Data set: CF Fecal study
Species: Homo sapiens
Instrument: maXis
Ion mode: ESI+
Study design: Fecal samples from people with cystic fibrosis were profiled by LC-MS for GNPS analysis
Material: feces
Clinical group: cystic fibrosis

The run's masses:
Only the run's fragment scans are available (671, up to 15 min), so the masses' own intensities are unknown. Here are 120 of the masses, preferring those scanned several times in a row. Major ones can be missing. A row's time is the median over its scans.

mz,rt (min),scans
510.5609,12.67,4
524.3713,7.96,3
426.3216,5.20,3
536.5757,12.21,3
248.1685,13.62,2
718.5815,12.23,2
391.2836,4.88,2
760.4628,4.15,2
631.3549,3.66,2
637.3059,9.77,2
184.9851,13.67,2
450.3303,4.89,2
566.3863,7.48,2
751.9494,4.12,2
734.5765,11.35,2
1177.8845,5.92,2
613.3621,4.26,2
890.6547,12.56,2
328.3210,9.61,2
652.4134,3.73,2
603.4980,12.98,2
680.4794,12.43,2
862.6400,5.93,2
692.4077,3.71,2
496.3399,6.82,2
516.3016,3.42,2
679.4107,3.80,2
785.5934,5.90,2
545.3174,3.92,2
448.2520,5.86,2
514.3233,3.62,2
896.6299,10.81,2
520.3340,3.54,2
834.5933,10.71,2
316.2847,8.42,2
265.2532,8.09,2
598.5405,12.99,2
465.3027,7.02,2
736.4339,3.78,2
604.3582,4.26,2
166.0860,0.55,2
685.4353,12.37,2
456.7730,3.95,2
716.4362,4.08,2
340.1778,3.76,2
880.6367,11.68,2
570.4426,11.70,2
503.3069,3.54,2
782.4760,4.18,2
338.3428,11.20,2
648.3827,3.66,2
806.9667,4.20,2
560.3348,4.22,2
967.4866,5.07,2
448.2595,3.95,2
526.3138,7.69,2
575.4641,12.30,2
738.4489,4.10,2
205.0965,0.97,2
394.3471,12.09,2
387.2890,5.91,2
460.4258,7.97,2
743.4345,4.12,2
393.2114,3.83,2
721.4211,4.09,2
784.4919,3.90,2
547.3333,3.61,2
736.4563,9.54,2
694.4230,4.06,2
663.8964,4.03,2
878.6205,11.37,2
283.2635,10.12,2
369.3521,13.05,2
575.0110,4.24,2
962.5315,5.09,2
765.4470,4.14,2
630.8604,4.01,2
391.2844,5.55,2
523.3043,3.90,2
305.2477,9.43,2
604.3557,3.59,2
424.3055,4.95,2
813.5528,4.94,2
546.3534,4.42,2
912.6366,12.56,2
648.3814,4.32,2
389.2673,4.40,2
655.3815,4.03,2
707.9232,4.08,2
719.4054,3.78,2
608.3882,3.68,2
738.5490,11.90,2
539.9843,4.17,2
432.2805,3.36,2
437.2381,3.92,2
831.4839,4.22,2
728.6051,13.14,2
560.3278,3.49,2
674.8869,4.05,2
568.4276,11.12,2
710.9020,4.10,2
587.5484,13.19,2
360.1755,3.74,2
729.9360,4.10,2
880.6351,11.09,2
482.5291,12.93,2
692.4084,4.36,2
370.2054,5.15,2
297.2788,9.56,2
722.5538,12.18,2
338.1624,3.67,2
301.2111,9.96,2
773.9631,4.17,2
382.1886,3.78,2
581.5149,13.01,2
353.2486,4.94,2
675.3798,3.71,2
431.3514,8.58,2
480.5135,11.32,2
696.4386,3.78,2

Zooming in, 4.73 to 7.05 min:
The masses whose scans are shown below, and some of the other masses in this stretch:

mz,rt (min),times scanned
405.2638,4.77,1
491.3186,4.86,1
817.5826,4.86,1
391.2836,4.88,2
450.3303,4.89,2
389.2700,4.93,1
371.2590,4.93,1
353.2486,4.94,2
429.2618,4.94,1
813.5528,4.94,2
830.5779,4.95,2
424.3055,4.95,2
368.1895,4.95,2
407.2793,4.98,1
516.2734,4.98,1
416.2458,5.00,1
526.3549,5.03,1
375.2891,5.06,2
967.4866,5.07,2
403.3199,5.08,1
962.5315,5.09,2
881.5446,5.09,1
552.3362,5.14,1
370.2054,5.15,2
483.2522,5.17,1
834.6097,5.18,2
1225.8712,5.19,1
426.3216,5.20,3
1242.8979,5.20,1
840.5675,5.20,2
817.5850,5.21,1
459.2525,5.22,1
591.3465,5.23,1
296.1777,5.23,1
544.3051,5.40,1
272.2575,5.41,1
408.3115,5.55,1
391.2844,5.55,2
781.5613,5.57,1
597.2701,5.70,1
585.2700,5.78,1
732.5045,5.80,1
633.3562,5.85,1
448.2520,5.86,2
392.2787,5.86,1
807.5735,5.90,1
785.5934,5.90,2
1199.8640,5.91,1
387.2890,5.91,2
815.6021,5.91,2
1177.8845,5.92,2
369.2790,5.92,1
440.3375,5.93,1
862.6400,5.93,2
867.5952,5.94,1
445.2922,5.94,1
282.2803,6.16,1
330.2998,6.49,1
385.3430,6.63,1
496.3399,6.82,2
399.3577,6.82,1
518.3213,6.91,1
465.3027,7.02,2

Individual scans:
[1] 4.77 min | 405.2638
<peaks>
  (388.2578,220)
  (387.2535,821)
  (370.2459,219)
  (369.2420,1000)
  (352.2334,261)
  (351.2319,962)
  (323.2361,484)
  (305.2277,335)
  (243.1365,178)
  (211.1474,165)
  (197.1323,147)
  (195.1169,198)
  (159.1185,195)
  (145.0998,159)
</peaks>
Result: [M+H]+ of 3a-7,12-diketo-cholanic-acid (C24H36O5); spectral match. CC(CCC(=O)O)C1CCC2C3C(=O)CC4CC(O)CCC4(C)C3CC(=O)C12C. Compound class: Lipids and lipid-like molecules / Steroids and steroid derivatives.
Peak assignments: m/z 195.1169 C15H15+ | m/z 197.1323 C15H17+ | m/z 211.1474 C16H19+ | m/z 243.1365 C16H19O2+ | m/z 323.2361 C23H31O+ | m/z 351.2319 C24H31O2+ loss of 3 H2O | m/z 369.2420 C24H33O3+ loss of 2 H2O | m/z 387.2535 C24H35O4+ loss of H2O

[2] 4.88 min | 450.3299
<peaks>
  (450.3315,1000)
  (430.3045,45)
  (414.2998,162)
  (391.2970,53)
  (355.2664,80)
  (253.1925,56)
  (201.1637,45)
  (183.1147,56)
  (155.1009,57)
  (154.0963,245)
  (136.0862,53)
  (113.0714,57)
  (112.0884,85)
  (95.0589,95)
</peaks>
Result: Low-mass fragments fit 154.0963 C7H12N3O+, 136.0862 C7H10N3+, 113.0714 C5H9N2O+.

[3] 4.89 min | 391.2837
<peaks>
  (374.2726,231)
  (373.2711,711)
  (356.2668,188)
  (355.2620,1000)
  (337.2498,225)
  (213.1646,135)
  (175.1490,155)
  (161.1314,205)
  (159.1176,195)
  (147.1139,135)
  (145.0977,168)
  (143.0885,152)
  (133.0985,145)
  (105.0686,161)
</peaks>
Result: The ion is C24H39O4+.

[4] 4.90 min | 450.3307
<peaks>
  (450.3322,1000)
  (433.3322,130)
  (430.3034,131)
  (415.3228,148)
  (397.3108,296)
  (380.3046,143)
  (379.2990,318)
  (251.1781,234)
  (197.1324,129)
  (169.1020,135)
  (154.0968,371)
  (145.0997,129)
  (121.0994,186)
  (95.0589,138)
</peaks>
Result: Low-mass fragments fit 154.0968 C7H12N3O+.

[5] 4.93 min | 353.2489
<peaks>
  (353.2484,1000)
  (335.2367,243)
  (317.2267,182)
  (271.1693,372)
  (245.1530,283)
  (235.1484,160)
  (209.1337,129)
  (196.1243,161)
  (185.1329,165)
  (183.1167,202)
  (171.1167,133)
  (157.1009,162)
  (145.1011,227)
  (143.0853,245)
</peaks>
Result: The ion is C24H33O2+. Class: Steroids and steroid derivatives. May be an in-source fragment.
Peak assignments: m/z 143.0853 C11H11+ | m/z 145.1011 C11H13+ | m/z 157.1009 C12H13+ | m/z 171.1167 C13H15+ | m/z 183.1167 C14H15+ | m/z 185.1329 C14H17+ | m/z 196.1243 C15H16+• | m/z 235.1484 C18H19+ | m/z 245.1530 C16H21O2+ | m/z 271.1693 C18H23O2+ loss of C6H10 | m/z 317.2267 C24H29+ loss of 2 H2O | m/z 335.2367 C24H31O+ loss of H2O | m/z 353.2484 C24H33O2+ (precursor)

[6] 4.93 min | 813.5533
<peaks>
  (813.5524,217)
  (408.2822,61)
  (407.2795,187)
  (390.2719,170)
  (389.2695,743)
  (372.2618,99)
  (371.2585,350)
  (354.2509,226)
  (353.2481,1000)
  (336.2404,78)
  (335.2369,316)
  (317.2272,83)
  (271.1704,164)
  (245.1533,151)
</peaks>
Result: The ion is C48H77O10+. Class: Steroids and steroid derivatives.
Peak assignments: m/z 245.1533 C16H21O2+ | m/z 317.2272 C24H29+ | m/z 335.2369 C24H31O+ | m/z 353.2481 C24H33O2+ | m/z 371.2585 C24H35O3+ | m/z 389.2695 C24H37O4+ | m/z 407.2795 C24H39O5+ | m/z 813.5524 C48H77O10+ (precursor)

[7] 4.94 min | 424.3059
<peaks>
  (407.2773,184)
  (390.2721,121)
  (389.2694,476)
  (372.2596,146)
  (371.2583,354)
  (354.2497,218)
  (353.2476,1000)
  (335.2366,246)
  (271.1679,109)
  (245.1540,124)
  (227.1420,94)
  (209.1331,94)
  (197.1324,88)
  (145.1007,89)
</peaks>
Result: Tentatively 7-Ketodeoxycholic acid, CC(CCC(=O)O)C1CCC2C3C(=O)CC4CC(O)CCC4(C)C3CC(O)C12C (C24H38O5, [M+NH4]+). Class: Steroids and steroid derivatives.
Ranked candidates for C24H38O5 [M+NH4]+: 0.65 7-Ketodeoxycholic acid, CC(CCC(=O)O)C1CCC2C3C(=O)CC4CC(O)CCC4(C)C3CC(O)C12C | 0.35 none of these
Peak assignments: m/z 145.1007 C11H13+ | m/z 197.1324 C15H17+ | m/z 209.1331 C16H17+ | m/z 227.1420 C16H19O+ | m/z 335.2366 C24H31O+ | m/z 353.2476 C24H33O2+ | m/z 371.2583 C24H35O3+ loss of 2 H2O + NH3 | m/z 389.2694 C24H37O4+ loss of H2O + NH3 | m/z 407.2773 C24H39O5+ loss of NH3

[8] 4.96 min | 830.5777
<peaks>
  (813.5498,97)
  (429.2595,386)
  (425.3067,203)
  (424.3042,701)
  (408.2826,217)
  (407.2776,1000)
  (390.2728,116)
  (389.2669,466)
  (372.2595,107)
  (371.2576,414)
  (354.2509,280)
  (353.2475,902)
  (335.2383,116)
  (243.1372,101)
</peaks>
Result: Elutes with scan 7, and the two masses fit one molecule, C24H38O5, as [M+NH4]+ there and [2M+NH4]+ here. The ion is then C48H80NO10+.
Peak assignments: m/z 243.1372 C16H19O2+ | m/z 353.2475 C24H33O2+ | m/z 371.2576 C24H35O3+ | m/z 389.2669 C24H37O4+ | m/z 407.2776 C24H39O5+ | m/z 424.3042 C24H42NO5+ | m/z 813.5498 C48H77O10+ loss of NH3

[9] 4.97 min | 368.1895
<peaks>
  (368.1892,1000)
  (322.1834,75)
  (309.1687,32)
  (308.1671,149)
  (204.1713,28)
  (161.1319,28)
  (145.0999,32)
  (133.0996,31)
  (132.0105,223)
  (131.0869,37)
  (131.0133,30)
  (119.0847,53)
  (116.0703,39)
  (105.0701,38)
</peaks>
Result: C19H30NO4S+; most likely C19H29NO4S as [M+H]+. No structure assigned.
Peak assignments: m/z 105.0701 C8H9+ | m/z 116.0703 C5H10NO2+ | m/z 119.0847 C9H11+ | m/z 132.0105 C4H6NO2S+ | m/z 145.0999 C11H13+ | m/z 161.1319 C12H17+ | m/z 308.1671 C17H26NO2S+ loss of C2H4O2 | m/z 322.1834 C18H28NO2S+ loss of CH2O2 | m/z 368.1892 C19H30NO4S+ (precursor)

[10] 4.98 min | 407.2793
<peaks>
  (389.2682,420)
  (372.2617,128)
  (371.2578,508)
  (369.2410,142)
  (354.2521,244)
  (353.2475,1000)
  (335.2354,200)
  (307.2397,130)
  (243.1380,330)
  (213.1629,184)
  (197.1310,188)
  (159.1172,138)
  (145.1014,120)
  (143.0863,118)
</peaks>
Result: Comes out with scan 7, and the two masses fit one molecule, C24H38O5, as [M+NH4]+ there and [M+H]+ here. From this scan alone: C24H38O5, [M+H]+: 3-alpha-7-beta-12-keto or an isomer (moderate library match). C12CC(=O)C3(C)C(C(C)CCC(=O)O)CCC3C1C(O)CC1CC(O)CCC12C. (Lipids and lipid-like molecules / Steroids and steroid derivatives).
Peak assignments: m/z 145.1014 C11H13+ | m/z 159.1172 C12H15+ | m/z 197.1310 C15H17+ | m/z 213.1629 C16H21+ | m/z 307.2397 C23H31+ | m/z 335.2354 C24H31O+ | m/z 353.2475 C24H33O2+ loss of 3 H2O | m/z 371.2578 C24H35O3+ loss of 2 H2O | m/z 389.2682 C24H37O4+ loss of H2O

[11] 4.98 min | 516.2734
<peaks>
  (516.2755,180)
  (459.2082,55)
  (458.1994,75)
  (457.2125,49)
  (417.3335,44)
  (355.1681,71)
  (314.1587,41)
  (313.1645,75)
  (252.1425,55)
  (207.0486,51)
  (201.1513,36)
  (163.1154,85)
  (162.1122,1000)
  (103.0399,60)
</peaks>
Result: Formula candidates: C24H42N3O7S+, score 0.08. Low-mass fragments fit 162.1122 C7H16NO3+.

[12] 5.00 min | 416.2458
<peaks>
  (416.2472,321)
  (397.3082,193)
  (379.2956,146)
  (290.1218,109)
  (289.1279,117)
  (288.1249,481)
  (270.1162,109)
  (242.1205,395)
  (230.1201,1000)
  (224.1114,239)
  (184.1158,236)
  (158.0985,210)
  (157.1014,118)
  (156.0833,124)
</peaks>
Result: Formula candidates: C21H38NO5S+, score 0.25. Low-mass fragments fit 157.1014 C12H13+.

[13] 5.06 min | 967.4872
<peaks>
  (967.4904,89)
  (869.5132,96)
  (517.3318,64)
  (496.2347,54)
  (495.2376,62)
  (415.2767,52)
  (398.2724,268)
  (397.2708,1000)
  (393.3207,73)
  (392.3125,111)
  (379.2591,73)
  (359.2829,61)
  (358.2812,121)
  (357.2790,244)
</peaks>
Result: The ion is C48H80NaO14S2+. Class: Steroids and steroid derivatives.
Peak assignments: m/z 357.2790 C24H37O2+ | m/z 379.2591 C24H36NaO2+ | m/z 393.3207 C21H45O6+ | m/z 967.4904 C48H80NaO14S2+ (precursor)

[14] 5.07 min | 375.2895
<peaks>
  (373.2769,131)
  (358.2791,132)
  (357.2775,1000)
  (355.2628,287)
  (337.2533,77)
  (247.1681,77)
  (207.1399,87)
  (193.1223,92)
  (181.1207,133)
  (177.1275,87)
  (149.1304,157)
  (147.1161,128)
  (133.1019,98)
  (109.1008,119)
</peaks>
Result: The ion is C24H39O3+. Class: Steroids and steroid derivatives.
Peak assignments: m/z 109.1008 C8H13+ | m/z 147.1161 C11H15+ | m/z 177.1275 C12H17O+ | m/z 193.1223 C12H17O2+ | m/z 247.1681 C16H23O2+ | m/z 357.2775 C24H37O2+ loss of H2O

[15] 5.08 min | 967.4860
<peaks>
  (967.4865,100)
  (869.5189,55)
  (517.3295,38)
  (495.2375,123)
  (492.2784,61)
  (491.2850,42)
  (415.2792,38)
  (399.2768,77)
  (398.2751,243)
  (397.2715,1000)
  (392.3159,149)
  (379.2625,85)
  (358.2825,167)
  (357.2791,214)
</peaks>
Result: The ion is C48H80NaO14S2+. Class: Steroids and steroid derivatives.
Peak assignments: m/z 357.2791 C24H37O2+ | m/z 869.5189 C48H78NaO10S+ loss of H2O4S | m/z 967.4865 C48H80NaO14S2+ (precursor)

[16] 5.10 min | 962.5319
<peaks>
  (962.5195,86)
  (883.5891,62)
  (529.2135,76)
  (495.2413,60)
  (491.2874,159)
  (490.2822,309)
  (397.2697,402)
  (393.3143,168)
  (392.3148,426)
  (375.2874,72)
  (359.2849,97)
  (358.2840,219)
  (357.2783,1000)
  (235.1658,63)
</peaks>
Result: Ion formula probably C48H84NO14S2+. This ion alone may not settle the call.
Peak assignments: m/z 357.2783 C24H37O2+ | m/z 375.2874 C24H39O3+ | m/z 392.3148 C24H42NO3+ | m/z 393.3143 C28H41O+ | m/z 962.5195 C48H84NO14S2+ (precursor)

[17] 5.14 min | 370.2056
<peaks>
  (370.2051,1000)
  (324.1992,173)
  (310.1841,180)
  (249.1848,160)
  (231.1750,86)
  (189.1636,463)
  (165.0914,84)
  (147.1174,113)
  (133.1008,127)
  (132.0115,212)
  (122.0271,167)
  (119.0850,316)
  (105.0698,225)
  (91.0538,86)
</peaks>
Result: C19H32NO4S+; most likely C19H31NO4S as [M+H]+. No structure assigned.
Peak assignments: m/z 91.0538 C7H7+ | m/z 105.0698 C8H9+ | m/z 119.0850 C9H11+ | m/z 122.0271 C3H8NO2S+ | m/z 132.0115 C4H6NO2S+ | m/z 133.1008 C10H13+ | m/z 147.1174 C11H15+ | m/z 165.0914 C10H13O2+ | m/z 189.1636 C14H21+ | m/z 231.1750 C16H23O+ | m/z 249.1848 C16H25O2+ | m/z 310.1841 C17H28NO2S+ loss of C2H4O2 | m/z 324.1992 C18H30NO2S+ loss of CH2O2 | m/z 370.2051 C19H32NO4S+ (precursor)

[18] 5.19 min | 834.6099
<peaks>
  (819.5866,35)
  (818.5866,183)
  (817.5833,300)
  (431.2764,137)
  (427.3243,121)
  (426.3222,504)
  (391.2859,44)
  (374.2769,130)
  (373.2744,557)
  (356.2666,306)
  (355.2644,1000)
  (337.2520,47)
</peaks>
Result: The ion is C48H84NO10+.
Peak assignments: m/z 337.2520 C24H33O+ | m/z 373.2744 C24H37O3+ | m/z 426.3222 C24H44NO5+ | m/z 431.2764 C26H39O5+ | m/z 817.5833 C48H81O10+ loss of NH3 | m/z 818.5866 C48H82O10+•

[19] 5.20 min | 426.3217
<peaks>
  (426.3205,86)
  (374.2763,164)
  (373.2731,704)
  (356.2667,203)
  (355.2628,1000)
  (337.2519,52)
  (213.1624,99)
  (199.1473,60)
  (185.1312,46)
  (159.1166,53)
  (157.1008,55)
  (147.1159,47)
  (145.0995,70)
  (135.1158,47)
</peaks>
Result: C24H40O5, seen as [M+NH4]+. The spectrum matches cholic acid, CC(CCC(=O)O)C1CCC2C3C(O)CC4CC(O)CCC4(C)C3CC(O)C12C (MSI level 2). Belongs to Steroids and steroid derivatives.
Peak assignments: m/z 135.1158 C10H15+ | m/z 147.1159 C11H15+ | m/z 157.1008 C12H13+ | m/z 159.1166 C12H15+ | m/z 185.1312 C14H17+ | m/z 199.1473 C15H19+ | m/z 213.1624 C16H21+ | m/z 337.2519 C24H33O+ | m/z 355.2628 C24H35O2+ | m/z 373.2731 C24H37O3+ loss of 2 H2O + NH3 | m/z 426.3205 C24H44NO5+ (precursor)

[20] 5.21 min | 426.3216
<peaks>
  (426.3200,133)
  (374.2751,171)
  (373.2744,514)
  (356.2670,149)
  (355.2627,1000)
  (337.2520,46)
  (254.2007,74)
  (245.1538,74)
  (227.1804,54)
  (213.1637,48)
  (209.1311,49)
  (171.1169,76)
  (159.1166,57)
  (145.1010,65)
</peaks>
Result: cholic acid, C24H40O5, [M+NH4]+, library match (level 2). SMILES CC(CCC(=O)O)C1CCC2C3C(O)CC4CC(O)CCC4(C)C3CC(O)C12C. Class: Lipids and lipid-like molecules / Steroids and steroid derivatives.
Peak assignments: m/z 145.1010 C11H13+ | m/z 159.1166 C12H15+ | m/z 171.1169 C13H15+ | m/z 209.1311 C16H17+ | m/z 213.1637 C16H21+ | m/z 337.2520 C24H33O+ | m/z 355.2627 C24H35O2+ | m/z 373.2744 C24H37O3+ loss of 2 H2O + NH3 | m/z 426.3200 C24H44NO5+ (precursor)

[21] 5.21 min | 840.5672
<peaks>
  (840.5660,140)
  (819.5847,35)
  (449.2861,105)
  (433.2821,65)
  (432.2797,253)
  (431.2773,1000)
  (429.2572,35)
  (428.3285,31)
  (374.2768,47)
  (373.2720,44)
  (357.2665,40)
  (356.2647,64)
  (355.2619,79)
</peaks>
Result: Ion formula probably C48H80NaO10+. The selected precursor is its M+1 isotope peak.

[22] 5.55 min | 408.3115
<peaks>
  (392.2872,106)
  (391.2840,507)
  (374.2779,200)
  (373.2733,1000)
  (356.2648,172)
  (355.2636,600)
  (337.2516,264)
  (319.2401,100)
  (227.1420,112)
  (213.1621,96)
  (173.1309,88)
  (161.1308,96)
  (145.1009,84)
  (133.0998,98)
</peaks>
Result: [M+NH4]+ of C24H38O4; probably 3a,7k-chenodeoxy-cholic-acid, CC(CCC(=O)O)C1CCC2C3C(=O)CC4CC(O)CCC4(C)C3CCC12C or a near isomer.
Ranked candidates for C24H38O4 [M+NH4]+: 0.47 3a,7k-chenodeoxy-cholic-acid, CC(CCC(=O)O)C1CCC2C3C(=O)CC4CC(O)CCC4(C)C3CCC12C | 0.16 CC(CCC(=O)O)C1CCC2C3CC(=O)C4CC(O)CCC4(C)C3CCC12C | 0.15 3beta-Hydroxy-11-oxo-5beta-cholan-24-oic Acid, CC(CCC(=O)O)C1CCC2C3CCC4CC(O)CCC4(C)C3C(=O)CC12C | 0.08 12alpha-hydroxy-3-oxo-5beta-cholan-24-oate, CC(CCC(=O)O)C1CCC2C3CCC4CC(=O)CCC4(C)C3CC(O)C12C | 0.14 none of these
Peak assignments: m/z 145.1009 C11H13+ | m/z 213.1621 C16H21+ | m/z 319.2401 C24H31+ | m/z 337.2516 C24H33O+ | m/z 355.2636 C24H35O2+ loss of 2 H2O + NH3 | m/z 373.2733 C24H37O3+ loss of H2O + NH3 | m/z 391.2840 C24H39O4+ loss of NH3

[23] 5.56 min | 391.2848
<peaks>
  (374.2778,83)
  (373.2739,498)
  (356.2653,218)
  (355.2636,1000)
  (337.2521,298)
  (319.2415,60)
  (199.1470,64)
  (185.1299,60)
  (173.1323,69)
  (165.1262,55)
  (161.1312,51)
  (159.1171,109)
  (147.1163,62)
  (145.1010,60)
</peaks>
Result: Comes out with scan 22, and the two masses fit one molecule, C24H38O4, as [M+NH4]+ there and [M+H]+ here. The ion is then C24H39O4+.
Peak assignments: m/z 145.1010 C11H13+ | m/z 147.1163 C11H15+ | m/z 159.1171 C12H15+ | m/z 161.1312 C12H17+ | m/z 165.1262 C11H17O+ | m/z 173.1323 C13H17+ | m/z 199.1470 C15H19+ | m/z 319.2415 C24H31+ | m/z 337.2521 C24H33O+ loss of 3 H2O | m/z 355.2636 C24H35O2+ loss of 2 H2O | m/z 373.2739 C24H37O3+ loss of H2O

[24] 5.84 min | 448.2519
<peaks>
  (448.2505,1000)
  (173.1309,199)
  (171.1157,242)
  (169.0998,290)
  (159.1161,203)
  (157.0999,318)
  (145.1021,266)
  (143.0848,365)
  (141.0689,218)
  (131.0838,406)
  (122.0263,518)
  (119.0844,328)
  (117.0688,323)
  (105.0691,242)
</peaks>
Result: Ion formula probably C25H38NO4S+.
Peak assignments: m/z 105.0691 C8H9+ | m/z 117.0688 C9H9+ | m/z 119.0844 C9H11+ | m/z 122.0263 C3H8NO2S+ | m/z 141.0689 C11H9+ | m/z 143.0848 C11H11+ | m/z 157.0999 C12H13+ | m/z 159.1161 C12H15+ | m/z 169.0998 C13H13+ | m/z 171.1157 C13H15+ | m/z 448.2505 C25H38NO4S+ (precursor)

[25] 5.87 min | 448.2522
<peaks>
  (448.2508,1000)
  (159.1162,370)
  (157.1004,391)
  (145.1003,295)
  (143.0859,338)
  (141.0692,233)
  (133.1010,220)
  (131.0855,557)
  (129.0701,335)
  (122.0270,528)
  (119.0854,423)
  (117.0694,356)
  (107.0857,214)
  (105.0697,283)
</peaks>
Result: Ion formula probably C25H38NO4S+.
Peak assignments: m/z 105.0697 C8H9+ | m/z 107.0857 C8H11+ | m/z 117.0694 C9H9+ | m/z 119.0854 C9H11+ | m/z 122.0270 C3H8NO2S+ | m/z 129.0701 C10H9+ | m/z 131.0855 C10H11+ | m/z 133.1010 C10H13+ | m/z 141.0692 C11H9+ | m/z 143.0859 C11H11+ | m/z 145.1003 C11H13+ | m/z 157.1004 C12H13+ | m/z 159.1162 C12H15+ | m/z 448.2508 C25H38NO4S+ (precursor)

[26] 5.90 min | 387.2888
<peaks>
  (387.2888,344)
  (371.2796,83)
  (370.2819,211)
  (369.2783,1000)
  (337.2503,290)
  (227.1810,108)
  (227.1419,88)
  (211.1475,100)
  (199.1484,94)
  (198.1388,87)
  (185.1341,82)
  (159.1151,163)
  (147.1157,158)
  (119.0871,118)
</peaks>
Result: [M+H-2H2O]+ of C25H42O5; probably Cholic Acid, Methyl Ester, COC(=O)CCC(C)C1CCC2C3C(O)CC4CC(O)CCC4(C)C3CC(O)C12C or a near isomer. A better scan would help confirm this.
Ranked candidates for C25H42O5 [M+H-2H2O]+: 0.22 Cholic Acid, Methyl Ester, COC(=O)CCC(C)C1CCC2C3C(O)CC4CC(O)CCC4(C)C3CC(O)C12C | 0.78 none of these
Peak assignments: m/z 147.1157 C11H15+ | m/z 199.1484 C15H19+ | m/z 211.1475 C16H19+ | m/z 227.1419 C16H19O+ | m/z 337.2503 C24H33O+ | m/z 369.2783 C25H37O2+ loss of H2O | m/z 387.2888 C25H39O3+ (precursor)

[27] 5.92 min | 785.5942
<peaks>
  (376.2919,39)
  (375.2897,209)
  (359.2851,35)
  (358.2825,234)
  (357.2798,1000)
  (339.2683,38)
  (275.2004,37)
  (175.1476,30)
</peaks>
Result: The ion is C48H81O8+.
Peak assignments: m/z 357.2798 C24H37O2+ | m/z 375.2897 C24H39O3+

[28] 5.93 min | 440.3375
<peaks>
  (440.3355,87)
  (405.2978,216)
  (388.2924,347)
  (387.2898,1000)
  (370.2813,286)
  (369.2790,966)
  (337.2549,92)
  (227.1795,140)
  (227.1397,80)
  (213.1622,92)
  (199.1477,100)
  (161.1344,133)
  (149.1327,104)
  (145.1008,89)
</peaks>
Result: Elutes with scan 26, and the two masses fit one molecule, C25H42O5, as [M+H-2H2O]+ there and [M+NH4]+ here. [M+NH4]+ of C25H42O5; probably Cholic Acid, Methyl Ester, COC(=O)CCC(C)C1CCC2C3C(O)CC4CC(O)CCC4(C)C3CC(O)C12C or a near isomer. Class: Steroids and steroid derivatives.
Ranked candidates for C25H42O5 [M+NH4]+: 0.27 Cholic Acid, Methyl Ester, COC(=O)CCC(C)C1CCC2C3C(O)CC4CC(O)CCC4(C)C3CC(O)C12C | 0.06 CC(CC(C)C1CCC2C3C(O)CC4CC(O)CCC4(C)C3CC(O)C12C)C(=O)O | 0.03 COC(=O)CCC(C)C1CC(O)C2C3C(O)CC4CC(O)CCC4(C)C3CCC12C | 0.64 none of these
Peak assignments: m/z 145.1008 C11H13+ | m/z 149.1327 C11H17+ | m/z 199.1477 C15H19+ | m/z 213.1622 C16H21+ | m/z 227.1795 C17H23+ | m/z 369.2790 C25H37O2+ | m/z 387.2898 C25H39O3+ loss of 2 H2O + NH3 | m/z 405.2978 C25H41O4+ loss of H2O + NH3 | m/z 440.3355 C25H46NO5+ (precursor)

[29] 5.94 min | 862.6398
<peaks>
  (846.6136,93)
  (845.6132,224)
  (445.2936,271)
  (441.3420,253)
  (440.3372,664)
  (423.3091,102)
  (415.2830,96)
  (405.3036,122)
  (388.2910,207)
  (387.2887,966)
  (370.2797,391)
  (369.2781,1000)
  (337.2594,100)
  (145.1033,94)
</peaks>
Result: Elutes with scan 26, and together they fit one molecule, C25H42O5, as [M+H-2H2O]+ there and [2M+NH4]+ here. So this ion is probably C50H88NO10+.
Peak assignments: m/z 369.2781 C25H37O2+ | m/z 387.2887 C25H39O3+ | m/z 405.3036 C28H39NO+• | m/z 415.2830 C26H39O4+ | m/z 423.3091 C25H43O5+ | m/z 440.3372 C25H46NO5+ | m/z 445.2936 C27H41O5+ | m/z 845.6132 C50H85O10+ loss of NH3

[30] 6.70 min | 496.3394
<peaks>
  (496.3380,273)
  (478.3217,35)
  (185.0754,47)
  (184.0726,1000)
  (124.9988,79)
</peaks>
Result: The ion is C24H51NO7P+. Class: Glycerophospholipids.
Peak assignments: m/z 124.9988 C2H6O4P+ | m/z 184.0726 C5H15NO4P+ | m/z 496.3380 C24H51NO7P+ (precursor)

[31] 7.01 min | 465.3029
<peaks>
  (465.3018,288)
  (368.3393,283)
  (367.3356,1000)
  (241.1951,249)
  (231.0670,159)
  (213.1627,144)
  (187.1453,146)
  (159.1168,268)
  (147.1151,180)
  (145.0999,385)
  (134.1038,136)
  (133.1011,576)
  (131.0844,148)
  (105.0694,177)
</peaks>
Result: Ion formula probably C27H45O4S+. A better scan would help confirm this.
Ranked candidates: 0.06 Vitamin D3 sulfoconjugate, C=C1CCC(OS(=O)(=O)O)CC1=CC=C1CCCC2(C)C1CCC2C(C)CCCC(C)C as [M+H]+ | 0.04 CC(C)CCCC(C)C1CCC2C3CC=C4CCCC5(OS(=O)(=O)O5)C4(C)C3CCC12C as [M+H]+ | 0.03 CC(C)CCCC(C)C1CCC2C3C(O)C=C4CC(OS(=O)(=O)O)CCC4(C)C3CCC12C as [M+H-H2O]+ | 0.03 cholesta-5,7-dien-3beta-ol 3-sulfate, CC(C)CCCC(C)C1CCC2C3=CC=C4CC(OS(=O)(=O)O)CCC4(C)C3CCC21C as [M+H]+ | 0.84 none of these
Peak assignments: m/z 105.0694 C8H9+ | m/z 131.0844 C10H11+ | m/z 133.1011 C10H13+ | m/z 145.0999 C11H13+ | m/z 159.1168 C12H15+ | m/z 213.1627 C16H21+ | m/z 231.0670 C10H15O4S+ | m/z 241.1951 C18H25+ | m/z 367.3356 C27H43+ loss of H2O4S | m/z 465.3018 C27H45O4S+ (precursor)

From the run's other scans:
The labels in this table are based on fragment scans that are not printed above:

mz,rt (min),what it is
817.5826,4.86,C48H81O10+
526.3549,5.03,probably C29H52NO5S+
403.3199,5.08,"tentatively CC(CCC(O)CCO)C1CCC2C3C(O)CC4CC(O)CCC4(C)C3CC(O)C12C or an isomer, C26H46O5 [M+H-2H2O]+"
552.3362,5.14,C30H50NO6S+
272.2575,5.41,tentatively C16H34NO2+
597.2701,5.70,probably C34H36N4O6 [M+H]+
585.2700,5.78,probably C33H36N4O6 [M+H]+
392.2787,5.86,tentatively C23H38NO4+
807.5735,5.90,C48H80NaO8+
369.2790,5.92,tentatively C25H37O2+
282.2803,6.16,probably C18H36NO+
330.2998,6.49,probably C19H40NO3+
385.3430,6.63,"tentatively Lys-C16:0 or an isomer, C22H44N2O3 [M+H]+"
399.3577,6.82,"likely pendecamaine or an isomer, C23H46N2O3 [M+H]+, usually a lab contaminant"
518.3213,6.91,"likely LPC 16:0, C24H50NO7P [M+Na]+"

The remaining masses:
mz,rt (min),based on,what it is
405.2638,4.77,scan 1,"putatively 3a-7,12-diketo-cholanic-acid, C24H36O5 [M+H]+"
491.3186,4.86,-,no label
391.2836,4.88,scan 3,probably C24H39O4+
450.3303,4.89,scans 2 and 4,no label
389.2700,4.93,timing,probably [M+H-H2O]+ of the molecule that gives 407.2793 (tentatively 3-alpha-7-beta-12-keto or an isomer)
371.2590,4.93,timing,probably [M+H-2H2O]+ of the molecule that gives 407.2793 (tentatively 3-alpha-7-beta-12-keto or an isomer)
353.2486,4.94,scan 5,C24H33O2+
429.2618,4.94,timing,probably [M+Na]+ of the molecule that gives 407.2793 (tentatively 3-alpha-7-beta-12-keto or an isomer)
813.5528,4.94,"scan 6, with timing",probably [2M+H]+ of the molecule that gives 407.2793 (tentatively 3-alpha-7-beta-12-keto or an isomer)
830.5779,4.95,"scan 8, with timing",probably [2M+NH4]+ of the molecule that gives 407.2793 (tentatively 3-alpha-7-beta-12-keto or an isomer)
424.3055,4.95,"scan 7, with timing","tentatively 7-Ketodeoxycholic acid, C24H38O5 [M+NH4]+, though it may just be [M+NH4]+ of the molecule that gives 407.2793 (tentatively 3-alpha-7-beta-12-keto or an isomer)"
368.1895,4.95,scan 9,probably C19H29NO4S [M+H]+
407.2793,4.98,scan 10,"tentatively 3-alpha-7-beta-12-keto or an isomer, C24H38O5 [M+H]+"
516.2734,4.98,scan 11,no label
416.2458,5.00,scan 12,no label
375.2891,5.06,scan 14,C24H39O3+
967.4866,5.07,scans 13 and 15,C48H80NaO14S2+
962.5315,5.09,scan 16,tentatively C48H84NO14S2+
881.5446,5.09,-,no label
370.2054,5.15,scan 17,probably C19H31NO4S [M+H]+
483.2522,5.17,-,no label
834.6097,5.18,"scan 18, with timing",probably [2M+NH4]+ of the molecule that gives 426.3216 (putatively cholic acid)
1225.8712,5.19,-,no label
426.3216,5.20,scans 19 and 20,"putatively cholic acid, C24H40O5 [M+NH4]+"
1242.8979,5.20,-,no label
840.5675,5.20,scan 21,perhaps an isotope peak of C48H80NaO10+
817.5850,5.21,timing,probably [2M+H]+ of the molecule that gives 426.3216 (putatively cholic acid)
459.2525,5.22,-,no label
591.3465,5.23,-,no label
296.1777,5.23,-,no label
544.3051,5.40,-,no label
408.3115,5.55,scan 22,"likely 3a,7k-chenodeoxy-cholic-acid or an isomer, C24H38O4 [M+NH4]+"
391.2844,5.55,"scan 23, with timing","probably [M+H]+ of the molecule that gives 408.3115 (likely 3a,7k-chenodeoxy-cholic-acid or an isomer)"
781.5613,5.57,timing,"probably [2M+H]+ of the molecule that gives 408.3115 (likely 3a,7k-chenodeoxy-cholic-acid or an isomer)"
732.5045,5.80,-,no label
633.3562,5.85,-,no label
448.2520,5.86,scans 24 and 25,tentatively C25H38NO4S+
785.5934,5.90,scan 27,C48H81O8+
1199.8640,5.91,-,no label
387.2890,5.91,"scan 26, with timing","probably [M+H-2H2O]+ of the molecule that gives 440.3375 (likely Cholic Acid, Methyl Ester or an isomer)"
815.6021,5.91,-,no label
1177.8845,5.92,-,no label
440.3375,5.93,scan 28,"likely Cholic Acid, Methyl Ester or an isomer, C25H42O5 [M+NH4]+"
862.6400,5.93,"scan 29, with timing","probably [2M+NH4]+ of the molecule that gives 440.3375 (likely Cholic Acid, Methyl Ester or an isomer)"
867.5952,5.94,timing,"probably [2M+Na]+ of the molecule that gives 440.3375 (likely Cholic Acid, Methyl Ester or an isomer)"
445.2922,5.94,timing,"probably [M+Na]+ of the molecule that gives 440.3375 (likely Cholic Acid, Methyl Ester or an isomer)"
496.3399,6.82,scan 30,C24H51NO7P+
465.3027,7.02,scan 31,tentatively C27H45O4S+

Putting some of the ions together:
- At 4.98 min, 6 masses probably come from one molecule, tentatively 3-alpha-7-beta-12-keto or an isomer (C24H38O5): 407.2793 [M+H]+, 429.2618 [M+Na]+, 389.2700 [M+H-H2O]+, 371.2590 [M+H-2H2O]+, 813.5528 [2M+H]+ and 830.5779 [2M+NH4]+.
- At 5.20 min, 3 masses probably come from one molecule, putatively cholic acid (C24H40O5): 426.3216 [M+NH4]+, 817.5850 [2M+H]+ and 834.6097 [2M+NH4]+.
- At 5.55 min, 3 masses probably come from one molecule, likely 3a,7k-chenodeoxy-cholic-acid or an isomer (C24H38O4): 408.3115 [M+NH4]+, 391.2844 [M+H]+ and 781.5613 [2M+H]+.
- At 5.93 min, 5 masses probably come from one molecule, likely Cholic Acid, Methyl Ester or an isomer (C25H42O5): 440.3375 [M+NH4]+, 445.2922 [M+Na]+, 387.2890 [M+H-2H2O]+, 867.5952 [2M+Na]+ and 862.6400 [2M+NH4]+.